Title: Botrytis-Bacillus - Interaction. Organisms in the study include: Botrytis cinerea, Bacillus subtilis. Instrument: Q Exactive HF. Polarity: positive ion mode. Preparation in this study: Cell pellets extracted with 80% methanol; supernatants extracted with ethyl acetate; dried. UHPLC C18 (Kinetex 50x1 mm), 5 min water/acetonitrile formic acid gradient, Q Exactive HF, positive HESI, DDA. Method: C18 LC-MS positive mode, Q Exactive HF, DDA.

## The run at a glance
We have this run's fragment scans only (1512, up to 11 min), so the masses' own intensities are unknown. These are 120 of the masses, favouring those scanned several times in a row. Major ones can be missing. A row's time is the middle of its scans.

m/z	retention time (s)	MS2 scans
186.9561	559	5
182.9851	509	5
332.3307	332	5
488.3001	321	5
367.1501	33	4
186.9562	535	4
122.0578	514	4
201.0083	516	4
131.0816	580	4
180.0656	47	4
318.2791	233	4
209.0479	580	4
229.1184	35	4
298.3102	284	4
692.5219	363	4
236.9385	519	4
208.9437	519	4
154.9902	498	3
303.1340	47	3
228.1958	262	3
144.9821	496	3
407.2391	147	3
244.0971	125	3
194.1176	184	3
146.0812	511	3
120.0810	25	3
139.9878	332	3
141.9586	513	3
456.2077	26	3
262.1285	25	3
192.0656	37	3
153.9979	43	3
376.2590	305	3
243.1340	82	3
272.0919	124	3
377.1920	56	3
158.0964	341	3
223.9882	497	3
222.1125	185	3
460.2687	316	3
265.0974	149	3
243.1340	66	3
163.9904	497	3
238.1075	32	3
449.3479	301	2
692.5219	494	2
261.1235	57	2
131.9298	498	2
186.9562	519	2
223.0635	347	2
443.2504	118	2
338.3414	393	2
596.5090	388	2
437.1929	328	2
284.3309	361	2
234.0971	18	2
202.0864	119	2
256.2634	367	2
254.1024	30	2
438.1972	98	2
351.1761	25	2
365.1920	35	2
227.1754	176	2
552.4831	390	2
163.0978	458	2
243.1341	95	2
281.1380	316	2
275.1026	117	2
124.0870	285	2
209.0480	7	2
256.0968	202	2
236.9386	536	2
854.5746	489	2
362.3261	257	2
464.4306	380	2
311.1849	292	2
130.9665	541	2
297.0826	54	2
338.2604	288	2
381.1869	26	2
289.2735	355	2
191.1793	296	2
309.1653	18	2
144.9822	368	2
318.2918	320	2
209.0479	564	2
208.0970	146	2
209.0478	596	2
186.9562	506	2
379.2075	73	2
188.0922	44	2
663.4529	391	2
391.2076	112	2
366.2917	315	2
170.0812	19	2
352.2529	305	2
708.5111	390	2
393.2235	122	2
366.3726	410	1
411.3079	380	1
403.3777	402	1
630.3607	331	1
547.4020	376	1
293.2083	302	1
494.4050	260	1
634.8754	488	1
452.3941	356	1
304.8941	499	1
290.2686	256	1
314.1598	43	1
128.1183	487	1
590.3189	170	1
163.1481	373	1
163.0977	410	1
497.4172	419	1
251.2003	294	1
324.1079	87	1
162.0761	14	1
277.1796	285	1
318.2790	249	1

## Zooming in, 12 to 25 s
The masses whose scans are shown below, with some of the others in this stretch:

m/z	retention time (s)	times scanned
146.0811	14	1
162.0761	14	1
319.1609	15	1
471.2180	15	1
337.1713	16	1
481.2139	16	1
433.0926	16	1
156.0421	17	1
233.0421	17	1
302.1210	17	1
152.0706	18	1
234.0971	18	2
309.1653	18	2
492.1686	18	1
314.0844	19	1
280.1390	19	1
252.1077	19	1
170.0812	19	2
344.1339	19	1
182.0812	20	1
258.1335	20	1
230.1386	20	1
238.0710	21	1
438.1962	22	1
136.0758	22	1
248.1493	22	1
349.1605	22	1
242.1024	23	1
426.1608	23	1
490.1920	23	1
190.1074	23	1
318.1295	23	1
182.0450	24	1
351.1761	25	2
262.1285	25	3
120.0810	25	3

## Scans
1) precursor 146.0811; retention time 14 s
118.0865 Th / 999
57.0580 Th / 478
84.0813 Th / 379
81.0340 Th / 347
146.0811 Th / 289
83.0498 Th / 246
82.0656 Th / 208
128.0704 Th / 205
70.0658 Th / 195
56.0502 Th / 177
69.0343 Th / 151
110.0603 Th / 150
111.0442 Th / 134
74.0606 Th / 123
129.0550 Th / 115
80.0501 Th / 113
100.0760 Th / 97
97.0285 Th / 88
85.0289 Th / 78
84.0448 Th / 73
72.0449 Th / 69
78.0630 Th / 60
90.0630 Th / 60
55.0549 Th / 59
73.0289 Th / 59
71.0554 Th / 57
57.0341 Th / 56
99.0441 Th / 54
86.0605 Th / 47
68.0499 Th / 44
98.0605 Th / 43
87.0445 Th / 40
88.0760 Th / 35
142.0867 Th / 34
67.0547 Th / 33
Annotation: Tentative composition C6H12NO3+. (p = 0.89).
Chance of each structure for C6H11NO3 [M+H]+: NC1COC2C(O)COC12, p=0.11; none of these, p=0.89
Assigned peaks: 146.0811 precursor; 129.0550 C6H9O3+ (loss of NH3); 128.0704 C6H10NO2+ (loss of H2O); 118.0865 C5H12NO2+ (loss of CO); 111.0442 C6H7O2+ (loss of H2O + NH3); 110.0603 C6H8NO+ (loss of 2 H2O); 100.0760 C5H10NO+ (loss of CH2O2); 99.0441 C5H7O2+ (loss of CH5NO); 98.0605 C5H8NO+ (loss of CH4O2); 97.0285 C5H5O2+; 87.0445 C4H7O2+ (loss of C2H5NO); 86.0605 C4H8NO+ (loss of C2H4O2); 85.0289 C4H5O2+ (loss of C2H7NO); 84.0813 C5H10N+ (loss of CH2O3); 84.0448 C4H6NO+ (loss of C2H6O2); 83.0498 C5H7O+ (loss of CH5NO2); 82.0656 C5H8N+ (loss of CH2O2 + H2O); 81.0340 C5H5O+; 80.0501 C5H6N+; 74.0606 C3H8NO+ (loss of C3H4O2); 73.0289 C3H5O2+ (loss of C3H7NO); 72.0449 C3H6NO+ (loss of C3H6O2); 70.0658 C4H8N+ (loss of C2H4O3); 69.0343 C4H5O+ (loss of C2H7NO2); 68.0499 C4H6N+ (loss of C2H6O3); 57.0341 C3H5O+ (loss of C3H7NO2); 56.0502 C3H6N+ (loss of C3H6O3); 55.0549 C4H7+ (loss of C2H5NO3)

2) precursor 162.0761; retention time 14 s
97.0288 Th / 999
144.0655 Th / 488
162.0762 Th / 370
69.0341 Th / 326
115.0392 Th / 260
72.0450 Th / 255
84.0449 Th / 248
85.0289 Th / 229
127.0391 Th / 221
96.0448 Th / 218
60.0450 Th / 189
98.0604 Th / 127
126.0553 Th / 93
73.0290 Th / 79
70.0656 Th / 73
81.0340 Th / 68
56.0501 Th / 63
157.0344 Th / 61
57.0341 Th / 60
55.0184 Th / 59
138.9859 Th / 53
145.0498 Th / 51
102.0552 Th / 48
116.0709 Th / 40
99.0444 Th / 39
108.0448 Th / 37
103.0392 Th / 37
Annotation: The ion is C6H12NO4+. (p = 1.00).
Assigned peaks: 162.0762 precursor; 145.0498 C6H9O4+ (loss of NH3); 144.0655 C6H10NO3+ (loss of H2O); 127.0391 C6H7O3+ (loss of H2O + NH3); 126.0553 C6H8NO2+ (loss of 2 H2O); 115.0392 C5H7O3+ (loss of CH5NO); 102.0552 C4H8NO2+ (loss of C2H4O2); 98.0604 C5H8NO+ (loss of CH2O2 + H2O); 97.0288 C5H5O2+; 96.0448 C5H6NO+; 85.0289 C4H5O2+ (loss of C2H7NO2); 84.0449 C4H6NO+ (loss of C2H6O3); 81.0340 C5H5O+; 73.0290 C3H5O2+ (loss of C3H7NO2); 72.0450 C3H6NO+ (loss of C3H6O3); 70.0656 C4H8N+ (loss of C2H4O4); 69.0341 C4H5O+ (loss of C2H7NO3); 60.0450 C2H6NO+; 57.0341 C3H5O+; 56.0501 C3H6N+; 55.0184 C3H3O+

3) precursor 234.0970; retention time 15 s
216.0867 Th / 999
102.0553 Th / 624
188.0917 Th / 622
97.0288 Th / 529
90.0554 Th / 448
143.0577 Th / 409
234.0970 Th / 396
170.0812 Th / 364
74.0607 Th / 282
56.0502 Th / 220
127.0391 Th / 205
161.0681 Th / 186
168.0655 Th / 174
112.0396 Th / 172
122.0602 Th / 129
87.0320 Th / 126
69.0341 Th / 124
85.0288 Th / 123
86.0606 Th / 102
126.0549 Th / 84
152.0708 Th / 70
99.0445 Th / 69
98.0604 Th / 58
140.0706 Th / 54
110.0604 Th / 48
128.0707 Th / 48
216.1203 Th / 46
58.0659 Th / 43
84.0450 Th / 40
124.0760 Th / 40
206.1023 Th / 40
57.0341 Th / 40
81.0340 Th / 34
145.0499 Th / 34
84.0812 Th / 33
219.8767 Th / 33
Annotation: The ion is C9H16NO6+. (p = 1.00). Class: Carboxylic acids and derivatives.
Assigned peaks: 234.0970 precursor; 216.0867 C9H14NO5+ (loss of H2O); 188.0917 C8H14NO4+ (loss of CH2O2); 170.0812 C8H12NO3+ (loss of CH2O2 + H2O); 168.0655 C8H10NO3+; 152.0708 C8H10NO2+; 140.0706 C7H10NO2+ (loss of C2H6O4); 128.0707 C6H10NO2+; 127.0391 C6H7O3+; 126.0549 C6H8NO2+; 122.0602 C7H8NO+; 112.0396 C5H6NO2+; 110.0604 C6H8NO+; 102.0553 C4H8NO2+; 99.0445 C5H7O2+; 98.0604 C5H8NO+; 97.0288 C5H5O2+; 90.0554 C3H8NO2+; 86.0606 C4H8NO+; 85.0288 C4H5O2+; 84.0450 C4H6NO+; 74.0607 C3H8NO+; 69.0341 C4H5O+; 58.0659 C3H8N+; 56.0502 C3H6N+

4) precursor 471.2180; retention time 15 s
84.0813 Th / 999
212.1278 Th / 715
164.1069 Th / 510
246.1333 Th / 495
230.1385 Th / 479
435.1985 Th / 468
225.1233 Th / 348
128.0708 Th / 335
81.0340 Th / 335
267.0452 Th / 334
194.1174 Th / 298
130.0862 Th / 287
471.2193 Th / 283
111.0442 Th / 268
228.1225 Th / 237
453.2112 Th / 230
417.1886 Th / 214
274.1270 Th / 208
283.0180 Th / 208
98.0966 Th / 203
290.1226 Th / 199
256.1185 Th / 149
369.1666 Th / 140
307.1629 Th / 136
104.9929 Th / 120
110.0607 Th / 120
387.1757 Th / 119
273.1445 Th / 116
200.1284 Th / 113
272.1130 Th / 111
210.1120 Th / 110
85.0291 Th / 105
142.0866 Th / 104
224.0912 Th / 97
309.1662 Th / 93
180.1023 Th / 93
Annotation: Likely formula C18H34N2O12 ([M+H]+, ion C18H35N2O12+). (p = 0.93).
Chance of each structure for C18H34N2O12 [M+H]+: O=C(O)C(CCCCNCC(=O)C(O)C(O)C(O)CO)NCC(=O)C(O)C(O)C(O)CO, p=0.44; NC(CCCCNCC(=O)C(O)C(OC1OC(CO)C(O)C(O)C1O)C(O)CO)C(=O)O, p=0.11; NC(CCCCNCC1(O)OCC(O)C(OC2OC(CO)C(O)C(O)C2O)C1O)C(=O)O, p=0.07; none of these, p=0.38
Assigned peaks: 471.2193 precursor; 435.1985 C18H31N2O10+ (loss of 2 H2O); 417.1886 C18H29N2O9+ (loss of 3 H2O); 369.1666 C17H25N2O7+; 309.1662 C12H25N2O7+; 283.0180 C7H9NO11+•; 273.1445 C12H21N2O5+; 256.1185 C12H18NO5+; 246.1333 C11H20NO5+; 230.1385 C11H20NO4+; 225.1233 C11H17N2O3+; 212.1278 C11H18NO3+; 210.1120 C11H16NO3+; 200.1284 C10H18NO3+; 194.1174 C11H16NO2+; 180.1023 C10H14NO2+; 164.1069 C10H14NO+; 142.0866 C7H12NO2+; 130.0862 C6H12NO2+; 128.0708 C6H10NO2+; 111.0442 C6H7O2+; 110.0607 C6H8NO+; 98.0966 C6H12N+; 85.0291 C4H5O2+; 84.0813 C5H10N+; 81.0340 C5H5O+

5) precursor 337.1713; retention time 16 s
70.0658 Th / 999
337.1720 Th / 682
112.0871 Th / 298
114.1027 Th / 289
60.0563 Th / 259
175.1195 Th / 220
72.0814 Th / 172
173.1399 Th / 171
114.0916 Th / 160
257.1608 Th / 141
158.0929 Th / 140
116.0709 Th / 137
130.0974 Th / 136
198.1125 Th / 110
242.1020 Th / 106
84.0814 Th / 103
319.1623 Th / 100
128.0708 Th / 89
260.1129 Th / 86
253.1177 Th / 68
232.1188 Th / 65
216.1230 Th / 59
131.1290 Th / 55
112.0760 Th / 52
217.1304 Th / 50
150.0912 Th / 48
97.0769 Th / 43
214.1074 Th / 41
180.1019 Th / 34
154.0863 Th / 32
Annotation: Likely formula C12H24N4O7 ([M+H]+, ion C12H25N4O7+). (p = 0.99).
Chance of each structure for C12H24N4O7 [M+H]+: N2-Fructopyranosylarginine, N=C(N)NCCCC(NCC1(O)OCC(O)C(O)C1O)C(=O)O, p=0.22; NC(N)=NCCCC(NCC(=O)C(O)C(O)C(O)CO)C(=O)O, p=0.09; NC(N)=NCCCC(NC1C(O)OC(CO)C(O)C1O)C(=O)O, p=0.05; none of these, p=0.64
Assigned peaks: 337.1720 precursor; 319.1623 C12H23N4O6+ (loss of H2O); 260.1129 C11H18NO6+ (loss of CH7N3O); 257.1608 C11H21N4O3+ (loss of CH4O4); 242.1020 C11H16NO5+; 232.1188 C10H18NO5+; 217.1304 C8H17N4O3+; 216.1230 C10H18NO4+; 214.1074 C10H16NO4+; 198.1125 C10H16NO3+; 175.1195 C6H15N4O2+; 173.1399 C7H17N4O+; 158.0929 C6H12N3O2+; 150.0912 C9H12NO+; 131.1290 C5H15N4+; 130.0974 C5H12N3O+; 128.0708 C6H10NO2+; 116.0709 C5H10NO2+; 114.1027 C5H12N3+; 114.0916 C6H12NO+; 112.0871 C5H10N3+; 112.0760 C6H10NO+; 97.0769 C5H9N2+; 84.0814 C5H10N+; 72.0814 C4H10N+; 70.0658 C4H8N+

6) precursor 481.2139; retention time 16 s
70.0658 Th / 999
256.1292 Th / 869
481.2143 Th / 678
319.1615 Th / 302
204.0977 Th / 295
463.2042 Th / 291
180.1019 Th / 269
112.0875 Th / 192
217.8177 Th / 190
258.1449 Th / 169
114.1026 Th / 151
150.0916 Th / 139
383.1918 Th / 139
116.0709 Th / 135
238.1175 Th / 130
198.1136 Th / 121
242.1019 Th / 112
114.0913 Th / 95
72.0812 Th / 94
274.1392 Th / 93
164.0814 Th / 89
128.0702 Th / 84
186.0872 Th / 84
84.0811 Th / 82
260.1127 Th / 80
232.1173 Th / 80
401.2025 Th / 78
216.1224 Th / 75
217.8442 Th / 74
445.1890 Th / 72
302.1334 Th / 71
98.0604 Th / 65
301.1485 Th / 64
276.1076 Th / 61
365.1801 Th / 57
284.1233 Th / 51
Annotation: Likely formula C18H32N4O11 ([M+H]+, ion C18H33N4O11+). (p = 0.94).
Assigned peaks: 481.2143 precursor; 463.2042 C18H31N4O10+ (loss of H2O); 383.1918 C16H31O10+ (loss of C2H2N4O); 319.1615 C12H23N4O6+; 276.1076 C11H18NO7+; 260.1127 C11H18NO6+; 258.1449 C11H20N3O4+; 256.1292 C11H18N3O4+; 204.0977 C7H14N3O4+; 198.1136 C10H16NO3+; 186.0872 C7H12N3O3+; 180.1019 C10H14NO2+; 164.0814 C8H10N3O+; 150.0916 C9H12NO+; 128.0702 C6H10NO2+; 116.0709 C5H10NO2+; 114.1026 C5H12N3+; 114.0913 C6H12NO+; 112.0875 C5H10N3+; 98.0604 C5H8NO+; 84.0811 C5H10N+; 72.0812 C4H10N+; 70.0658 C4H8N+

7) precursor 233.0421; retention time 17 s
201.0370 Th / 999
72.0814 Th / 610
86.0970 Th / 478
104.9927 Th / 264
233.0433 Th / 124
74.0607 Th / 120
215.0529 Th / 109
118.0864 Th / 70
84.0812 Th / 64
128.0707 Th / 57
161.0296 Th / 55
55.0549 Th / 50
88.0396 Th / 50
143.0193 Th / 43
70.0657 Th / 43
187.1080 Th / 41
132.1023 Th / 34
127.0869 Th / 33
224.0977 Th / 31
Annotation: By mass alone: 128.0707 C6H10NO2+, 84.0812 C5H10N+, 74.0607 C3H8NO+, 72.0814 C4H10N+. No formula scored well. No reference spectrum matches.

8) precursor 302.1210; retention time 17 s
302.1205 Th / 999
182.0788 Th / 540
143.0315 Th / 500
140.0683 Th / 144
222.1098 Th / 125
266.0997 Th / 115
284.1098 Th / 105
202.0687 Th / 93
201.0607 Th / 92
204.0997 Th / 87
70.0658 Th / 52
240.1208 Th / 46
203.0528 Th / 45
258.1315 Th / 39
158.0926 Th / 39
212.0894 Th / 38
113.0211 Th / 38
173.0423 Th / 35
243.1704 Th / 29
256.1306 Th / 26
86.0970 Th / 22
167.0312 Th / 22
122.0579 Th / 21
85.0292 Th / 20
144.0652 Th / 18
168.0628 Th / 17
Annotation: Likely formula C11H21NO7 ([M+Na]+, ion C11H21NNaO7+). (p = 0.97).
Chance of each structure for C11H21NO7 [M+Na]+: CC(C)C(NC(C=O)C(O)C(O)C(O)CO)C(=O)O, p=0.13; N-(1-deoxy-fructopyranos-1-yl)-valine betaine, CC(C)C(NCC1(O)OCC(O)C(O)C1O)C(=O)O, p=0.05; none of these, p=0.82
Assigned peaks: 302.1205 precursor; 258.1315 C10H21NNaO5+ (loss of CO2); 240.1208 C10H19NNaO4+ (loss of CH2O3); 222.1098 C10H17NNaO3+ (loss of CH4O4); 212.0894 C8H15NNaO4+ (loss of C3H6O3); 203.0528 C6H12NaO6+ (loss of C5H9NO); 202.0687 C6H13NNaO5+; 182.0788 C7H13NNaO3+; 173.0423 C5H10NaO5+; 167.0312 C6H8NaO4+; 143.0315 C4H8NaO4+; 140.0683 C5H11NNaO2+; 113.0211 C3H6NaO3+; 86.0970 C5H12N+; 70.0658 C4H8N+

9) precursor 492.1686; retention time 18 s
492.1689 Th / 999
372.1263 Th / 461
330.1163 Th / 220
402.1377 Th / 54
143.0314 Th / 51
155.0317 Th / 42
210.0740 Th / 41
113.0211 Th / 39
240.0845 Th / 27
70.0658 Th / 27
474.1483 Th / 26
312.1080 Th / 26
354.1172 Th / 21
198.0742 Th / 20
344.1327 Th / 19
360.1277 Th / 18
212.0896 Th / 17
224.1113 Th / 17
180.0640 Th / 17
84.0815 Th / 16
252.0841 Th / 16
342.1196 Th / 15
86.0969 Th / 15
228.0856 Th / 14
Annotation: Tentative composition C18H31NNaO13+. (p = 0.69).
Assigned peaks: 492.1689 precursor; 402.1377 C15H25NNaO10+ (loss of C3H6O3); 372.1263 C14H23NNaO9+; 354.1172 C14H21NNaO8+; 344.1327 C13H23NNaO8+; 330.1163 C12H21NNaO8+; 240.0845 C9H15NNaO5+; 210.0740 C8H13NNaO4+; 198.0742 C7H13NNaO4+; 155.0317 C5H8NaO4+; 143.0314 C4H8NaO4+; 113.0211 C3H6NaO3+; 70.0658 C4H8N+

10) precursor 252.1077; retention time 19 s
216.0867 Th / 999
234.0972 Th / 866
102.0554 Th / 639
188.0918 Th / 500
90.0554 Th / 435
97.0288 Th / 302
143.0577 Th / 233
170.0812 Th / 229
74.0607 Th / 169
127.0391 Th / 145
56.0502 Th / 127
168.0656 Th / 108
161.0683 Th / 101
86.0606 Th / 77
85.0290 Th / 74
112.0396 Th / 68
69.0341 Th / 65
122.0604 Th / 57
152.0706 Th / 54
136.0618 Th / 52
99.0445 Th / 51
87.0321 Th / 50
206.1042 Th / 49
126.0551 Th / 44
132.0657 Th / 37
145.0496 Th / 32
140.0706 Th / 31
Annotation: Likely formula C9H17NO7 ([M+H]+, ion C9H18NO7+). (p = 0.99). Class: Carboxylic acids and derivatives.
Chance of each structure for C9H17NO7 [M+H]+: N-(1-Deoxy-1-fructosyl)alanine, CC(NCC1(O)OC(CO)C(O)C1O)C(=O)O, p=0.17; N-(1-deoxy-fructopyranos-1-yl)-alanine betaine, CC(NCC1(O)OCC(O)C(O)C1O)C(=O)O, p=0.11; CC(NCC(=O)C(O)C(O)C(O)CO)C(=O)O, p=0.06; CC(NC(C=O)C(O)C(O)C(O)CO)C(=O)O, p=0.04; CC(NC1(CO)OCC(O)C(O)C1O)C(=O)O, p=0.04; none of these, p=0.58
Assigned peaks: 234.0972 C9H16NO6+ (loss of H2O); 216.0867 C9H14NO5+ (loss of 2 H2O); 188.0918 C8H14NO4+ (loss of CH2O2 + H2O); 170.0812 C8H12NO3+; 168.0656 C8H10NO3+; 152.0706 C8H10NO2+; 127.0391 C6H7O3+; 126.0551 C6H8NO2+; 122.0604 C7H8NO+; 112.0396 C5H6NO2+; 102.0554 C4H8NO2+; 99.0445 C5H7O2+; 97.0288 C5H5O2+; 90.0554 C3H8NO2+; 86.0606 C4H8NO+; 85.0290 C4H5O2+; 74.0607 C3H8NO+; 69.0341 C4H5O+; 56.0502 C3H6N+

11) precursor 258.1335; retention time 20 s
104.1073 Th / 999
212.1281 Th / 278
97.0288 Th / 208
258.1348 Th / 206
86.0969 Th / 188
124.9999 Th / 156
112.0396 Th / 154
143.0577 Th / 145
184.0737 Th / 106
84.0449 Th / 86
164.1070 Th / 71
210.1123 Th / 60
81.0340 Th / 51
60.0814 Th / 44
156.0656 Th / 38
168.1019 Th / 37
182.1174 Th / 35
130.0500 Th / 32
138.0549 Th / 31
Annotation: The ion is C12H20NO5+. (p = 0.97). Class: Carboxylic acids and derivatives. This scan alone may not settle the call.
Assigned peaks: 258.1348 precursor; 212.1281 C11H18NO3+ (loss of CH2O2); 210.1123 C11H16NO3+ (loss of CH4O2); 164.1070 C10H14NO+ (loss of C2H6O4); 112.0396 C5H6NO2+; 104.1073 C5H14NO+; 97.0288 C5H5O2+; 86.0969 C5H12N+; 84.0449 C4H6NO+; 81.0340 C5H5O+; 60.0814 C3H10N+

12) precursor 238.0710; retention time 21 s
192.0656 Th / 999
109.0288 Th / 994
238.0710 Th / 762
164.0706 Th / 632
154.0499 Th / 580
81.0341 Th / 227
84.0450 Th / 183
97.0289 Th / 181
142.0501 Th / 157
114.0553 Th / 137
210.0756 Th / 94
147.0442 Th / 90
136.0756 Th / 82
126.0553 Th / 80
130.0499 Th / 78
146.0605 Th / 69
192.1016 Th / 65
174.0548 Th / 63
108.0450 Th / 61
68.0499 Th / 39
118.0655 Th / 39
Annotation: Likely formula C11H11NO5 ([M+H]+, ion C11H12NO5+). (p = 0.80). Class: Carboxylic acids and derivatives.
Chance of each structure for C11H11NO5 [M+H]+: O=C(CN1C(=O)CCC1C(=O)O)c1ccco1, p=0.38; none of these, p=0.62
Assigned peaks: 238.0710 precursor; 210.0756 C10H12NO4+ (loss of CO); 192.0656 C10H10NO3+ (loss of CH2O2); 174.0548 C10H8NO2+ (loss of CH2O2 + H2O); 164.0706 C9H10NO2+ (loss of C2H2O3); 154.0499 C7H8NO3+ (loss of C4H4O2); 147.0442 C9H7O2+ (loss of C2H5NO3); 146.0605 C9H8NO+ (loss of C2H4O4); 142.0501 C6H8NO3+ (loss of C5H4O2); 136.0756 C8H10NO+; 130.0499 C5H8NO3+; 126.0553 C6H8NO2+; 114.0553 C5H8NO2+; 109.0288 C6H5O2+; 108.0450 C6H6NO+; 97.0289 C5H5O2+; 84.0450 C4H6NO+; 81.0341 C5H5O+

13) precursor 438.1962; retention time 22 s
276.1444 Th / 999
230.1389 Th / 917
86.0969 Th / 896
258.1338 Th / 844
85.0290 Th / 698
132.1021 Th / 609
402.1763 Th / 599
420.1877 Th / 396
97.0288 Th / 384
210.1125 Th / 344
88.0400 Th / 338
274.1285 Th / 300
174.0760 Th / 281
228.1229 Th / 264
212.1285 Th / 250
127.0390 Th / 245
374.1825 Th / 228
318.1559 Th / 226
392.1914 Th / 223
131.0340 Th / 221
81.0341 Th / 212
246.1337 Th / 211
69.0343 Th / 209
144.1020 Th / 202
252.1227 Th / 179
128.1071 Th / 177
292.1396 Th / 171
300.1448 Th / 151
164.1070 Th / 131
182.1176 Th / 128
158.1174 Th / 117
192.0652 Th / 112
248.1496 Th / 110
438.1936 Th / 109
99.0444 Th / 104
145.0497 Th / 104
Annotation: The ion is C18H32NO11+. (p = 0.96).
Assigned peaks: 438.1936 precursor; 420.1877 C18H30NO10+ (loss of H2O); 402.1763 C18H28NO9+ (loss of 2 H2O); 392.1914 C17H30NO9+ (loss of CH2O2); 374.1825 C17H28NO8+ (loss of CH2O2 + H2O); 318.1559 C14H24NO7+; 300.1448 C14H22NO6+; 292.1396 C12H22NO7+; 276.1444 C12H22NO6+; 274.1285 C12H20NO6+; 258.1338 C12H20NO5+; 248.1496 C11H22NO5+; 246.1337 C11H20NO5+; 230.1389 C11H20NO4+; 228.1229 C11H18NO4+; 212.1285 C11H18NO3+; 210.1125 C11H16NO3+; 192.0652 C10H10NO3+; 182.1176 C10H16NO2+; 174.0760 C7H12NO4+; 164.1070 C10H14NO+; 158.1174 C8H16NO2+; 145.0497 C6H9O4+; 144.1020 C7H14NO2+; 132.1021 C6H14NO2+; 131.0340 C5H7O4+; 128.1071 C7H14NO+; 127.0390 C6H7O3+; 99.0444 C5H7O2+; 97.0288 C5H5O2+; 88.0400 C3H6NO2+; 86.0969 C5H12N+; 85.0290 C4H5O2+; 81.0341 C5H5O+; 69.0343 C4H5O+

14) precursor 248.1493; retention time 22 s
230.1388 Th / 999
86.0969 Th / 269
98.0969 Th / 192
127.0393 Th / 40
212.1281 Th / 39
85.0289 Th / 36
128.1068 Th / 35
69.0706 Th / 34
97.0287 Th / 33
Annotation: The ion is C11H22NO5+. (p = 1.00).
Assigned peaks: 230.1388 C11H20NO4+ (loss of H2O); 98.0969 C6H12N+; 86.0969 C5H12N+

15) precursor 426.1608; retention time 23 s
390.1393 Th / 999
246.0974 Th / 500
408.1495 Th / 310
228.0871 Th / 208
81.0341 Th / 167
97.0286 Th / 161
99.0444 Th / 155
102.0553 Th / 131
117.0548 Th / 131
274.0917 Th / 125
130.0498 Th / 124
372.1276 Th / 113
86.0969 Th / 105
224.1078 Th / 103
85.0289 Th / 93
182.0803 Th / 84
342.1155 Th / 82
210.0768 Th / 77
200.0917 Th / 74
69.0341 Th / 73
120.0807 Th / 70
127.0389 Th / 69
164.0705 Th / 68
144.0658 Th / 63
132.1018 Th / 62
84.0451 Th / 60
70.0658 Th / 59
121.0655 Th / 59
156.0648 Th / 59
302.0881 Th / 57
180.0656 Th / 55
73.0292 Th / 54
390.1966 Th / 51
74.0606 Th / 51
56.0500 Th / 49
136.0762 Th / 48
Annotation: The ion is C16H28NO12+. (p = 0.98).
Assigned peaks: 390.1393 C16H24NO10+ (loss of 2 H2O); 246.0974 C10H16NO6+; 228.0871 C10H14NO5+; 224.1078 C15H14NO+; 210.0768 C10H12NO4+; 200.0917 C9H14NO4+; 180.0656 C9H10NO3+; 164.0705 C9H10NO2+; 144.0658 C6H10NO3+; 136.0762 C8H10NO+; 132.1018 C6H14NO2+; 130.0498 C5H8NO3+; 127.0389 C6H7O3+; 121.0655 C8H9O+; 120.0807 C8H10N+; 117.0548 C5H9O3+; 102.0553 C4H8NO2+; 99.0444 C5H7O2+; 97.0286 C5H5O2+; 86.0969 C5H12N+; 85.0289 C4H5O2+; 84.0451 C4H6NO+; 81.0341 C5H5O+; 74.0606 C3H8NO+; 73.0292 C3H5O2+; 70.0658 C4H8N+; 69.0341 C4H5O+; 56.0500 C3H6N+

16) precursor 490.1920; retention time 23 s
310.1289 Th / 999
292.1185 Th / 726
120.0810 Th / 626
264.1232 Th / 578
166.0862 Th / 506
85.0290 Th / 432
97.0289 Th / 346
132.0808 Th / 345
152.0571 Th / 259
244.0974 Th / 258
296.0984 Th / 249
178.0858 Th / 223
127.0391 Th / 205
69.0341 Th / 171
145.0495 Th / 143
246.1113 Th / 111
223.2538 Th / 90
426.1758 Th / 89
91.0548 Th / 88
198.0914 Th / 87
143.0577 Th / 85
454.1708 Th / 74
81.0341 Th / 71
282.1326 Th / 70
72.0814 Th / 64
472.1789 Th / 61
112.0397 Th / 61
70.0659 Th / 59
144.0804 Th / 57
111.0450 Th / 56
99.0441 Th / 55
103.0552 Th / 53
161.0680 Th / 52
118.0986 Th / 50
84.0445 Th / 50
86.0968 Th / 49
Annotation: Likely formula C21H31NO12 ([M+H]+, ion C21H32NO12+). (p = 0.97).
Chance of each structure for C21H31NO12 [M+H]+: O=C(O)C(Cc1ccccc1)NCC1(O)OCC(O)C(OC2OC(CO)C(O)C(O)C2O)C1O, p=0.19; O=C(O)C(Cc1ccccc1)NCC1(O)OC(CO)C(OC2OC(CO)C(O)C(O)C2O)C1O (in silico), p=0.05; none of these, p=0.76
Assigned peaks: 454.1708 C21H28NO10+ (loss of 2 H2O); 426.1758 C20H28NO9+ (loss of CH2O2 + H2O); 310.1289 C15H20NO6+; 296.0984 C10H18NO9+; 292.1185 C15H18NO5+; 264.1232 C14H18NO4+; 244.0974 C14H14NO3+; 198.0914 C13H12NO+; 178.0858 C10H12NO2+; 166.0862 C9H12NO2+; 145.0495 C6H9O4+; 144.0804 C10H10N+; 132.0808 C9H10N+; 127.0391 C6H7O3+; 120.0810 C8H10N+; 112.0397 C5H6NO2+; 111.0450 C6H7O2+; 103.0552 C8H7+; 99.0441 C5H7O2+; 97.0289 C5H5O2+; 91.0548 C7H7+; 86.0968 C5H12N+; 85.0290 C4H5O2+; 84.0445 C4H6NO+; 81.0341 C5H5O+; 72.0814 C4H10N+; 70.0659 C4H8N+; 69.0341 C4H5O+

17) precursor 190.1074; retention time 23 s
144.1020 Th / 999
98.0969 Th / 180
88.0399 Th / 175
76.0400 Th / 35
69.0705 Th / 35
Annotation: The ion is C8H16NO4+. (p = 1.00). Class: Carboxylic acids and derivatives.
Assigned peaks: 144.1020 C7H14NO2+ (loss of CH2O2); 98.0969 C6H12N+ (loss of C2H4O4); 88.0399 C3H6NO2+

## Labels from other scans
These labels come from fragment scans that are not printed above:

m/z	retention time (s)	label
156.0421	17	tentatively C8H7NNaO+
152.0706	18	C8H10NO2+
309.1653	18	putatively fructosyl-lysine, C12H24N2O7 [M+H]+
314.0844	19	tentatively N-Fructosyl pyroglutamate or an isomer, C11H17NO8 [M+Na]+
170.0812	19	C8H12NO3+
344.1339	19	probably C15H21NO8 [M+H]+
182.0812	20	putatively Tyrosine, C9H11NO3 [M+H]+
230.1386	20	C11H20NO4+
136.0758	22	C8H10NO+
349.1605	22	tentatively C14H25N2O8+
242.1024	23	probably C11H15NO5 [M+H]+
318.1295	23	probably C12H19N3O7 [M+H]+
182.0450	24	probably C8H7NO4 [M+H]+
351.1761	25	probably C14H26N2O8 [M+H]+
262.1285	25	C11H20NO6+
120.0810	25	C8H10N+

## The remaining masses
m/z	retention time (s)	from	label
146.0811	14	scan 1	tentatively C6H12NO3+
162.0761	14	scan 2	C6H12NO4+
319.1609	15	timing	probably [M+H-H2O]+ of the molecule that gives 337.1713 (C12H24N4O7)
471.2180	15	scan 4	probably C18H34N2O12 [M+H]+
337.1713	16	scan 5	probably C12H24N4O7 [M+H]+
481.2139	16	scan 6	probably C18H32N4O11 [M+H]+
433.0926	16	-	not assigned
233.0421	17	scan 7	not assigned
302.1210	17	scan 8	probably C11H21NO7 [M+Na]+
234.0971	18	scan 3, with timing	probably [M+H-H2O]+ of the molecule that gives 252.1077 (C9H17NO7)
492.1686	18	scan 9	tentatively C18H31NNaO13+
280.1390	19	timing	probably [M+H]+ of the molecule that gives 302.1210 (C11H21NO7)
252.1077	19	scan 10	probably C9H17NO7 [M+H]+
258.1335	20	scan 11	probably C12H20NO5+
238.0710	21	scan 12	probably C11H11NO5 [M+H]+
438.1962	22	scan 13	C18H32NO11+
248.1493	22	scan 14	C11H22NO5+
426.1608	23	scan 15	C16H28NO12+
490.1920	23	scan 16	probably C21H31NO12 [M+H]+
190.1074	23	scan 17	C8H16NO4+

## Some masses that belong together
- At 16 s, 2 masses probably come from one molecule, C12H24N4O7: 337.1713 [M+H]+ and 319.1609 [M+H-H2O]+.
- At 17 s, 2 masses probably come from one molecule, C11H21NO7: 302.1210 [M+Na]+ and 280.1390 [M+H]+.
- At 19 s, 2 masses probably come from one molecule, C9H17NO7: 252.1077 [M+H]+ and 234.0971 [M+H-H2O]+.